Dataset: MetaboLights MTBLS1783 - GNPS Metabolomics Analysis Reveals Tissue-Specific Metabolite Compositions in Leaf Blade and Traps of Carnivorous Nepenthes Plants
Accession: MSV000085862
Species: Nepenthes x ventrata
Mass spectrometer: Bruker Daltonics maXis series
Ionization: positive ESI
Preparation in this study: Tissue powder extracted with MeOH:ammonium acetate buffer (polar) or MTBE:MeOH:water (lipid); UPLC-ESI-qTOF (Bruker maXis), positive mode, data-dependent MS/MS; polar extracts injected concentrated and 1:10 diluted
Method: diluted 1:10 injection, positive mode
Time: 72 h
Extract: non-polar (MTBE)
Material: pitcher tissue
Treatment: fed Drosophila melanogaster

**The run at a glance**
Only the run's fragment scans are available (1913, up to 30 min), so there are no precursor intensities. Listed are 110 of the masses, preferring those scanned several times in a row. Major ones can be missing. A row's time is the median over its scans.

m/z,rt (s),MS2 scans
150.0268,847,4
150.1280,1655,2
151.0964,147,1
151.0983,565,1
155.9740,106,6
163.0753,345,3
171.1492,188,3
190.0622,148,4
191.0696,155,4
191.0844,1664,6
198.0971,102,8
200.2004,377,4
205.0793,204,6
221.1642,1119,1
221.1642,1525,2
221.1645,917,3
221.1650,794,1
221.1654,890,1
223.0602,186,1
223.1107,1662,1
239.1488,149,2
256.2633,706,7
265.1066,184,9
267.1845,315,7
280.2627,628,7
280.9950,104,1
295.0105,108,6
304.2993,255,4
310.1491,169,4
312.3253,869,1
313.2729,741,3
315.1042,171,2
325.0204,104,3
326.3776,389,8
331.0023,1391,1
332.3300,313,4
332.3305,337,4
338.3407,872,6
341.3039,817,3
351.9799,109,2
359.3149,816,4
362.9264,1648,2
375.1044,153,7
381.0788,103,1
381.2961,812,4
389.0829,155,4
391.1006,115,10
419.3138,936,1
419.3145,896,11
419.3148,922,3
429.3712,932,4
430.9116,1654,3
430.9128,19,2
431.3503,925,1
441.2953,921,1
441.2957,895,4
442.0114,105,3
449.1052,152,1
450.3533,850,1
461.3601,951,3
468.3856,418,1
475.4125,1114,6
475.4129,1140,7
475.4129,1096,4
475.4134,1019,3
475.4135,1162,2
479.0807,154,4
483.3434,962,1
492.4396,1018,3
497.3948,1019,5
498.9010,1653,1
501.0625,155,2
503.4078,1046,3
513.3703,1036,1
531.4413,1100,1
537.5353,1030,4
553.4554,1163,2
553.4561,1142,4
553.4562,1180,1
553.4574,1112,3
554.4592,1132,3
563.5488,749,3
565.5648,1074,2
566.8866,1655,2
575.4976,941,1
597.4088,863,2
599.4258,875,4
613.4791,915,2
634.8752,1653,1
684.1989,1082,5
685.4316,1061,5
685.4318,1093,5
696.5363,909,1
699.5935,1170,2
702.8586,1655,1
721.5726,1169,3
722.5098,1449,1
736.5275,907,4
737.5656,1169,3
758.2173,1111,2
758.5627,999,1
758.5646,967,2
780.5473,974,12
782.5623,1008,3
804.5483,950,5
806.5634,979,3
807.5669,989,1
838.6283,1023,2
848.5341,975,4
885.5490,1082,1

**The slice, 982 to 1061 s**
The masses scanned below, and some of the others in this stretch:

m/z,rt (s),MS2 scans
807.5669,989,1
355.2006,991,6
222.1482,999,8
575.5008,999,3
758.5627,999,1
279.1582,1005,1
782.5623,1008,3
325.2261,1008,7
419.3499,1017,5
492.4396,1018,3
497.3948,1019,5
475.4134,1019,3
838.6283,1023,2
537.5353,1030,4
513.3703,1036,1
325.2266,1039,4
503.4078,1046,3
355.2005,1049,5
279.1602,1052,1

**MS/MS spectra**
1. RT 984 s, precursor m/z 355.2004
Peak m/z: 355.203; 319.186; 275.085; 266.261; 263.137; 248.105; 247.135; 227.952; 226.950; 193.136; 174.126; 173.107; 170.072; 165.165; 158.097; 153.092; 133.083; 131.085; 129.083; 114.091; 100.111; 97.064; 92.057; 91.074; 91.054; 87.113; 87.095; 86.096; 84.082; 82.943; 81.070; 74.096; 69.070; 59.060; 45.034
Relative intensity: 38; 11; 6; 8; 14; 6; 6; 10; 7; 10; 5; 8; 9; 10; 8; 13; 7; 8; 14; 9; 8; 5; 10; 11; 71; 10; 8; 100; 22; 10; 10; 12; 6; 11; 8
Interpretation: Composition C21H27N2O3+; not identified further. Estimated probability 0.96.
Peaks: 355.203 C21H27N2O3+ precursor | 174.126 C12H16N+ | 173.107 C11H13N2+ | 131.085 C10H11+ | 114.091 C6H12NO+ | 97.064 C6H9O+ | 91.074 C4H11O2+ | 91.054 C7H7+ | 86.096 C5H12N+ | 81.070 C6H9+ | 74.096 C4H12N+ | 69.070 C5H9+ | 59.060 C2H7N2+ | 45.034 C2H5O+

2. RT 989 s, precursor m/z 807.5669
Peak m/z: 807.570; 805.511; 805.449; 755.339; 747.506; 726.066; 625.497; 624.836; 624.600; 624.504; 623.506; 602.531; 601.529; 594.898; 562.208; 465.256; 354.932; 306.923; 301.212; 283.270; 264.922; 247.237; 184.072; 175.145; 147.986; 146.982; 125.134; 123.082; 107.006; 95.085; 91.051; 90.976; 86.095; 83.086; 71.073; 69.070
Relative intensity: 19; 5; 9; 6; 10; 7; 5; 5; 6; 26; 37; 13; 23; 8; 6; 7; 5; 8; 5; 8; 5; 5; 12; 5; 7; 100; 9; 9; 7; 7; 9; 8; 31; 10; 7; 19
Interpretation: A weak lead: PC 36:3, C44H82NO8P, [M+Na]+. The selected precursor is its M+1 isotope peak. Estimated probability 0.67.

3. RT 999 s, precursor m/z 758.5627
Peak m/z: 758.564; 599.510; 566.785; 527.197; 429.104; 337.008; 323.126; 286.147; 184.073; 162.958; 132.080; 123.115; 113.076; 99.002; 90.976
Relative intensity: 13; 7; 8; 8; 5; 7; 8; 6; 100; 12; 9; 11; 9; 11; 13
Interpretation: phosphatidylcholine; PC 34:2; C42H80NO8P; [M+H]+. Only the total of carbons and double bonds is known.
Peaks: 758.564 C42H81NO8P+ precursor | 184.073 C5H15NO4P+ | 132.080 C9H10N+

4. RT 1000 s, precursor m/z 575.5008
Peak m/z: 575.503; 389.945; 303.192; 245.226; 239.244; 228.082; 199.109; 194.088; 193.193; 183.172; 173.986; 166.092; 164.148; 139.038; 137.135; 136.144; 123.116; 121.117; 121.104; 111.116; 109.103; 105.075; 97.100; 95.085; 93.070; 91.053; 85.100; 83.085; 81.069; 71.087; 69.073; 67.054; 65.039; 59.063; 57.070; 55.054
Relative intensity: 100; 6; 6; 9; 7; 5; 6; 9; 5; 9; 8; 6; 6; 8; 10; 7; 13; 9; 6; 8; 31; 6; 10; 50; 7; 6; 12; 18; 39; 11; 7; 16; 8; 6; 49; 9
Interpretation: Likely formula C37H68O5 ([M+H-H2O]+, ion C37H67O4+). Estimated probability 0.88. Likely class: Glycerolipids.
Peaks: 575.503 C37H67O4+ precursor | 245.226 C18H29+ | 139.038 C7H7O3+ | 123.116 C9H15+ | 111.116 C8H15+ | 97.100 C7H13+ | 95.085 C7H11+ | 93.070 C7H9+ | 91.053 C7H7+ | 85.100 C6H13+ | 83.085 C6H11+ | 81.069 C6H9+ | 67.054 C5H7+ | 65.039 C5H5+ | 57.070 C4H9+ | 55.054 C4H7+

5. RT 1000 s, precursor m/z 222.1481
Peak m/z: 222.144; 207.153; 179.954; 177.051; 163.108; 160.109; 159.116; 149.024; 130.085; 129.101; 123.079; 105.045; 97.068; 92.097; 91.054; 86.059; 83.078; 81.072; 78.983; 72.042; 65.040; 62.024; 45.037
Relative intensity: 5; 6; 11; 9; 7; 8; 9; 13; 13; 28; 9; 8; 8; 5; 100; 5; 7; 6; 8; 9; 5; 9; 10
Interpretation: Composition C13H20NO2+; not identified further. Estimated probability 0.95.
Peaks: 159.116 C12H15+ | 130.085 C6H12NO2+ | 91.054 C7H7+ | 86.059 C4H8NO+ | 62.024 CH4NO2+

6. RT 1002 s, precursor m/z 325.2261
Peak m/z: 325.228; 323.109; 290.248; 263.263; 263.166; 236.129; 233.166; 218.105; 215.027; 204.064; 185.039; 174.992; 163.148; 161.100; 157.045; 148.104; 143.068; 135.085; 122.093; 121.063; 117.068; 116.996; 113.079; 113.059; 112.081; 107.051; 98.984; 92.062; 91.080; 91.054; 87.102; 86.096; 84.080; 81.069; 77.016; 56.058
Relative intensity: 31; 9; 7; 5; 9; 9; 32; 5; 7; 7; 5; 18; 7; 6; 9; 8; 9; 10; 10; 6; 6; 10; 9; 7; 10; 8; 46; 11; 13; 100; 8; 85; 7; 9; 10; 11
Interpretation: Composition C21H29N2O+; not identified further. A better scan would help confirm this. Estimated probability 0.97.
Peaks: 325.228 C21H29N2O+ precursor | 163.148 C12H19+ | 92.062 C7H8+• | 91.054 C7H7+ | 86.096 C5H12N+ | 84.080 C5H10N+ | 81.069 C6H9+

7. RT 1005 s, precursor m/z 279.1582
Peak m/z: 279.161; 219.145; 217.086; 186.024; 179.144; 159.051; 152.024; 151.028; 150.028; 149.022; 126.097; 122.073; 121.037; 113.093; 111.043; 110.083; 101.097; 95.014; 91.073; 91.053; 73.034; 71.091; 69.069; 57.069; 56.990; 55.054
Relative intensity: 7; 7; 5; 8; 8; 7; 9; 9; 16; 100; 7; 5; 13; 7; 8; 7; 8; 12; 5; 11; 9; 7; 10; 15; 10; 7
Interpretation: Likely formula C16H22O4 ([M+H]+, ion C16H23O4+). Estimated probability 0.92. Likely class: Benzene and substituted derivatives.
Possible structures for C16H22O4 [M+H]+ (probability): Dibutyl phthalate, CCCCOC(=O)c1ccccc1C(=O)OCCCC 0.07 | Diisobutyl phthalate, CC(C)COC(=O)c1ccccc1C(=O)OCC(C)C 0.05 | Butyl isobutyl phthalate, CCCCOC(=O)c1ccccc1C(=O)OCC(C)C 0.03 | not listed 0.85
Peaks: 279.161 C16H23O4+ precursor | 217.086 C13H13O3+ | 149.022 C8H5O3+ | 91.053 C7H7+ | 57.069 C4H9+ | 55.054 C4H7+

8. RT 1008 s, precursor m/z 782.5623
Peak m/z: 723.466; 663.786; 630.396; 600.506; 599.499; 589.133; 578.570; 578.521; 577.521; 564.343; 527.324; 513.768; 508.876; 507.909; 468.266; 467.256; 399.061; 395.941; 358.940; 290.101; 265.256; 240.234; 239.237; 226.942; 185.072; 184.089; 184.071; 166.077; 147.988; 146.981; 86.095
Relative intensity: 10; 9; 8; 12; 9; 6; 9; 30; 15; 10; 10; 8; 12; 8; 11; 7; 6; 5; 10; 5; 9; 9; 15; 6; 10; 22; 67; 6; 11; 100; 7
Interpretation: A weak lead: PC O-34:2;O, C42H82NO8P, [M+Na]+. Estimated probability 0.58.
Peaks: 600.506 C33H72NNaO4P+ | 599.499 C37H68NaO4+ | 577.521 C40H67NO+• | 239.237 C16H31O+ | 146.981 C2H5NaO4P+ | 86.095 C5H12N+

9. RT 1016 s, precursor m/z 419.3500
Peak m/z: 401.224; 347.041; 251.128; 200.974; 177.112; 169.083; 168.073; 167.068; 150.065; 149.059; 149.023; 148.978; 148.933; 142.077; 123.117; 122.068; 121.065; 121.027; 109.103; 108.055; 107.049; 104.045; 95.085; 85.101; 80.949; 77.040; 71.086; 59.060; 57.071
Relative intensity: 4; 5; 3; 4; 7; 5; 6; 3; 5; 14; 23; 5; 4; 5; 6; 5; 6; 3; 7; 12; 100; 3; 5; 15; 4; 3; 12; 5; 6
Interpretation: Likely formula C27H46O3 ([M+H]+, ion C27H47O3+). Estimated probability 0.93. Likely class: Fatty Acyls.
Possible structures for C27H46O3 [M+H]+ (probability): octadecyl 3-(4-hydroxyphenyl)propanoate, CCCCCCCCCCCCCCCCCCOC(=O)CCc1ccc(O)cc1 0.29 | not listed 0.71
Peaks: 149.059 C9H9O2+ | 123.117 C9H15+ | 121.065 C8H9O+ | 107.049 C7H7O+ | 95.085 C7H11+ | 85.101 C6H13+ | 71.086 C5H11+

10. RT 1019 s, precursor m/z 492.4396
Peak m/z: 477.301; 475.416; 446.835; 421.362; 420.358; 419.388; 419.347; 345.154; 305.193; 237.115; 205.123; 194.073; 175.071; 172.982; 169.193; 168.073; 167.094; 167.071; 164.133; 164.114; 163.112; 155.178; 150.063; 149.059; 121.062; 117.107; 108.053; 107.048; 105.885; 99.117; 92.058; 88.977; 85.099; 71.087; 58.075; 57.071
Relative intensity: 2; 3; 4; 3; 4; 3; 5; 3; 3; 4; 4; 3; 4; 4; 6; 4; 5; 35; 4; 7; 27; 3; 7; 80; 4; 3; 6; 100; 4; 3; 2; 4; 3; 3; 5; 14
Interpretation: Composition C31H58NO3+; not identified further. Another ion of the same compound would help confirm this. Estimated probability 0.98.
Peaks: 163.112 C11H15O+ | 149.059 C9H9O2+ | 107.048 C7H7O+ | 57.071 C4H9+

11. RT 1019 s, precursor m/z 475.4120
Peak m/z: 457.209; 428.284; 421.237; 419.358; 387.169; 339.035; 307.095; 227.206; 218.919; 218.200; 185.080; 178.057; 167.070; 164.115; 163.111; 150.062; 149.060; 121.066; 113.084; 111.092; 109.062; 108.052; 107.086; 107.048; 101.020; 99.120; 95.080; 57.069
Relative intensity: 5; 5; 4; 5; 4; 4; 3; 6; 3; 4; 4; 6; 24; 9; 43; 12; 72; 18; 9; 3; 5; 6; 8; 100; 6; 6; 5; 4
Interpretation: Ion formula probably C31H55O3+. A better scan would help confirm this. Estimated probability 0.73.
Possible structures for C31H54O3 [M+H]+ (probability): octadecyl 3-(3-tert-butyl-4-hydroxyphenyl)propanoate, CCCCCCCCCCCCCCCCCCOC(=O)CCc1ccc(O)c(C(C)(C)C)c1 0.24 | not listed 0.76
Peaks: 167.070 C9H11O3+ | 163.111 C11H15O+ | 149.060 C9H9O2+ | 107.086 C8H11+ | 107.048 C7H7O+

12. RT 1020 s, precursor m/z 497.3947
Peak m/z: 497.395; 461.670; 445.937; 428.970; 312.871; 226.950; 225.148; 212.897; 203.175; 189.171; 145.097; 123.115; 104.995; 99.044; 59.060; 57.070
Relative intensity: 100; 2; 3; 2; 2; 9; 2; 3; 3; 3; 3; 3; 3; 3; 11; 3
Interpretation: Composition C31H54NaO3+; not identified further. Another ion of the same compound would help confirm this.

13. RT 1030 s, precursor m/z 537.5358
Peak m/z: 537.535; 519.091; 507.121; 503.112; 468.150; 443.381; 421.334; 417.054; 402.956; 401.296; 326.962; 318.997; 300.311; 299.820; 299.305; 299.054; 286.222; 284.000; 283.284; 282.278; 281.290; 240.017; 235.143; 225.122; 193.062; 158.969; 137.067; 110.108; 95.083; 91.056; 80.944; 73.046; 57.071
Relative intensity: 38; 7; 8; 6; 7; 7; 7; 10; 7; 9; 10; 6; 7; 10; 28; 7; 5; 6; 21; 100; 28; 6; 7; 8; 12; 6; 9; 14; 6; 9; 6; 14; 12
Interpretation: Tentatively N-[2-(hexadecanoylamino)ethyl]hexadecanamide, CCCCCCCCCCCCCCCC(=O)NCCNC(=O)CCCCCCCCCCCCCCC or a related isomer (C34H68N2O2, [M+H]+). Estimated probability 0.58. Likely class: Fatty Acyls. A better scan would help confirm this.
Peaks: 537.535 C34H69N2O2+ precursor | 299.305 C18H39N2O+ | 282.278 C18H36NO+ | 57.071 C4H9+

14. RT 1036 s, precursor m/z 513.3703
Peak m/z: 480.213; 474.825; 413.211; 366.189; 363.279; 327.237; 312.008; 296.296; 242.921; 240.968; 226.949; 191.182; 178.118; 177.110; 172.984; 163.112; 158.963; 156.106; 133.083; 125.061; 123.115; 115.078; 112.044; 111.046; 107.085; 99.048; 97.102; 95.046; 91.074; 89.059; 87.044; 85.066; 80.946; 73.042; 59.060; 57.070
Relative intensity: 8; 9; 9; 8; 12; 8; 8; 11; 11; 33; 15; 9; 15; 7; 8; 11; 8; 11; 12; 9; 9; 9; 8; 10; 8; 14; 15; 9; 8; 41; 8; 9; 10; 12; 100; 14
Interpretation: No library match. No formula scored well. By mass alone: 107.085 C8H11+, 89.059 C4H9O2+, 87.044 C4H7O2+, 59.060 C2H7N2+, 57.070 C4H9+. Often a marker: 89.059 (polyethylene glycol unit); isomers are possible.

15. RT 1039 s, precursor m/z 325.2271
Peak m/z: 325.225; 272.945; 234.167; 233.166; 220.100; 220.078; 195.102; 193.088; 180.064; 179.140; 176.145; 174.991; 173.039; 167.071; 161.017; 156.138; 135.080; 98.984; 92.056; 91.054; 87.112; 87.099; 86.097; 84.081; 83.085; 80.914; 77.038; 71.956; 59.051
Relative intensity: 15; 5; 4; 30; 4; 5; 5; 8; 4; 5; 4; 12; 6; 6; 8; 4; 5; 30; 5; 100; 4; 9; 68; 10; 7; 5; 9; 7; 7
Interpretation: [M]+ of C21H29N2O, probably Denatonium, CC[N+](CC)(CC(=O)Nc1c(C)cccc1C)Cc1ccccc1. Estimated probability 0.87. Likely class: Carboxylic acids and derivatives.
Possible structures for C21H29N2O [M]+ (probability): Denatonium, CC[N+](CC)(CC(=O)Nc1c(C)cccc1C)Cc1ccccc1 0.87 | not listed 0.13
Peaks: 325.225 C21H29N2O+ precursor | 135.080 C9H11O+ | 91.054 C7H7+ benzyl/tropylium | 86.097 C5H12N+ | 84.081 C5H10N+ | 83.085 C6H11+ | 77.038 C6H5+ phenyl

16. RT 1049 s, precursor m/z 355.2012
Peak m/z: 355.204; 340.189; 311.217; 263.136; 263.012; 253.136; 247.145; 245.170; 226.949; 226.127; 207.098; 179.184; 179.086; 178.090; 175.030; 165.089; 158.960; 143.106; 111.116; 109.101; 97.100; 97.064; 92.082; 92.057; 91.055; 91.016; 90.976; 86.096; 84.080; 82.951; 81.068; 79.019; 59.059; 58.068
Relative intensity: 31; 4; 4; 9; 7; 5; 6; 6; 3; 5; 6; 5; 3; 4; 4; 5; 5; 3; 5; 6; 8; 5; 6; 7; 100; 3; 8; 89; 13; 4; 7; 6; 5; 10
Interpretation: Ion formula probably C21H27N2O3+. A better scan would help confirm this. Estimated probability 0.81.
Peaks: 355.204 C21H27N2O3+ precursor | 111.116 C8H15+ | 109.101 C8H13+ | 97.100 C7H13+ | 97.064 C6H9O+ | 91.055 C7H7+ | 86.096 C5H12N+

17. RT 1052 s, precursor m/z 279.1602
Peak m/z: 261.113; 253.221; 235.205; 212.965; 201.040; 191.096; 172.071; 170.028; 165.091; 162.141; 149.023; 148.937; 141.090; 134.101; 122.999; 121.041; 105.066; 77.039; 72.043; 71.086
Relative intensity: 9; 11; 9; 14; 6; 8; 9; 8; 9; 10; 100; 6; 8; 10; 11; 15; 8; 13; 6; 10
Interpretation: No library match. No formula scored well. By mass alone: 105.066 C3H9N2O2+, 77.039 C6H5+, 71.086 C5H11+.

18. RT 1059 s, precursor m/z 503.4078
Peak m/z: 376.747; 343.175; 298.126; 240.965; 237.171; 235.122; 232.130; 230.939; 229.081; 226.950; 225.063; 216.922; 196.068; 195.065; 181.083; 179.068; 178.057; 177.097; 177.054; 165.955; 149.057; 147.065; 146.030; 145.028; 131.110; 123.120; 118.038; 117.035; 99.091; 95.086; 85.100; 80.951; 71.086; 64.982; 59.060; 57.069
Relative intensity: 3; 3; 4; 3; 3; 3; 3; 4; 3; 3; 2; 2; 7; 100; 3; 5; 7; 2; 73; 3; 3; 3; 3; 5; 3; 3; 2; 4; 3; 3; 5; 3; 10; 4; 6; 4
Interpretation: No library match. No formula scored well. By mass alone: 71.086 C5H11+, 59.060 C2H7N2+.

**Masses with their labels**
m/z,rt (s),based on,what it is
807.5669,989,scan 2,perhaps an isotope peak of C44H82NNaO8P+
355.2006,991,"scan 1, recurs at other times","C21H27N2O3+ (perhaps background, or a peak's tail)"
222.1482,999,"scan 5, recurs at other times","C13H20NO2+ (perhaps background, or a peak's tail)"
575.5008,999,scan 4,probably C37H68O5 [M+H-H2O]+
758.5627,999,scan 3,"PC 34:2, C42H80NO8P [M+H]+"
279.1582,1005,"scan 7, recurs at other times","probably C16H22O4 [M+H]+ (perhaps background, or a peak's tail)"
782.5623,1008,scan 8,"tentatively PC O-34:2;O, C42H82NO8P [M+Na]+"
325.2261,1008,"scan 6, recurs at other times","probably C21H29N2O+ (perhaps background, or a peak's tail)"
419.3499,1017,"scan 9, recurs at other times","probably C27H46O3 [M+H]+ (perhaps background, or a peak's tail)"
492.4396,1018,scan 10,probably C31H58NO3+
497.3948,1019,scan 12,probably C31H54NaO3+
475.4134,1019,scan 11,tentatively C31H55O3+
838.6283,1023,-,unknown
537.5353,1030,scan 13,"tentatively N-[2-(hexadecanoylamino)ethyl]hexadecanamide or an isomer, C34H68N2O2 [M+H]+, usually a lab contaminant"
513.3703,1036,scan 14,unknown
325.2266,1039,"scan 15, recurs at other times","likely Denatonium, C21H29N2O [M]+, usually a lab contaminant (perhaps background, or a peak's tail)"
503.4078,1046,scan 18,unknown
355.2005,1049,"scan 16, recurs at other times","tentatively C21H27N2O3+ (perhaps background, or a peak's tail)"
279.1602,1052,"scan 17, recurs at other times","unknown (perhaps background, or a peak's tail)"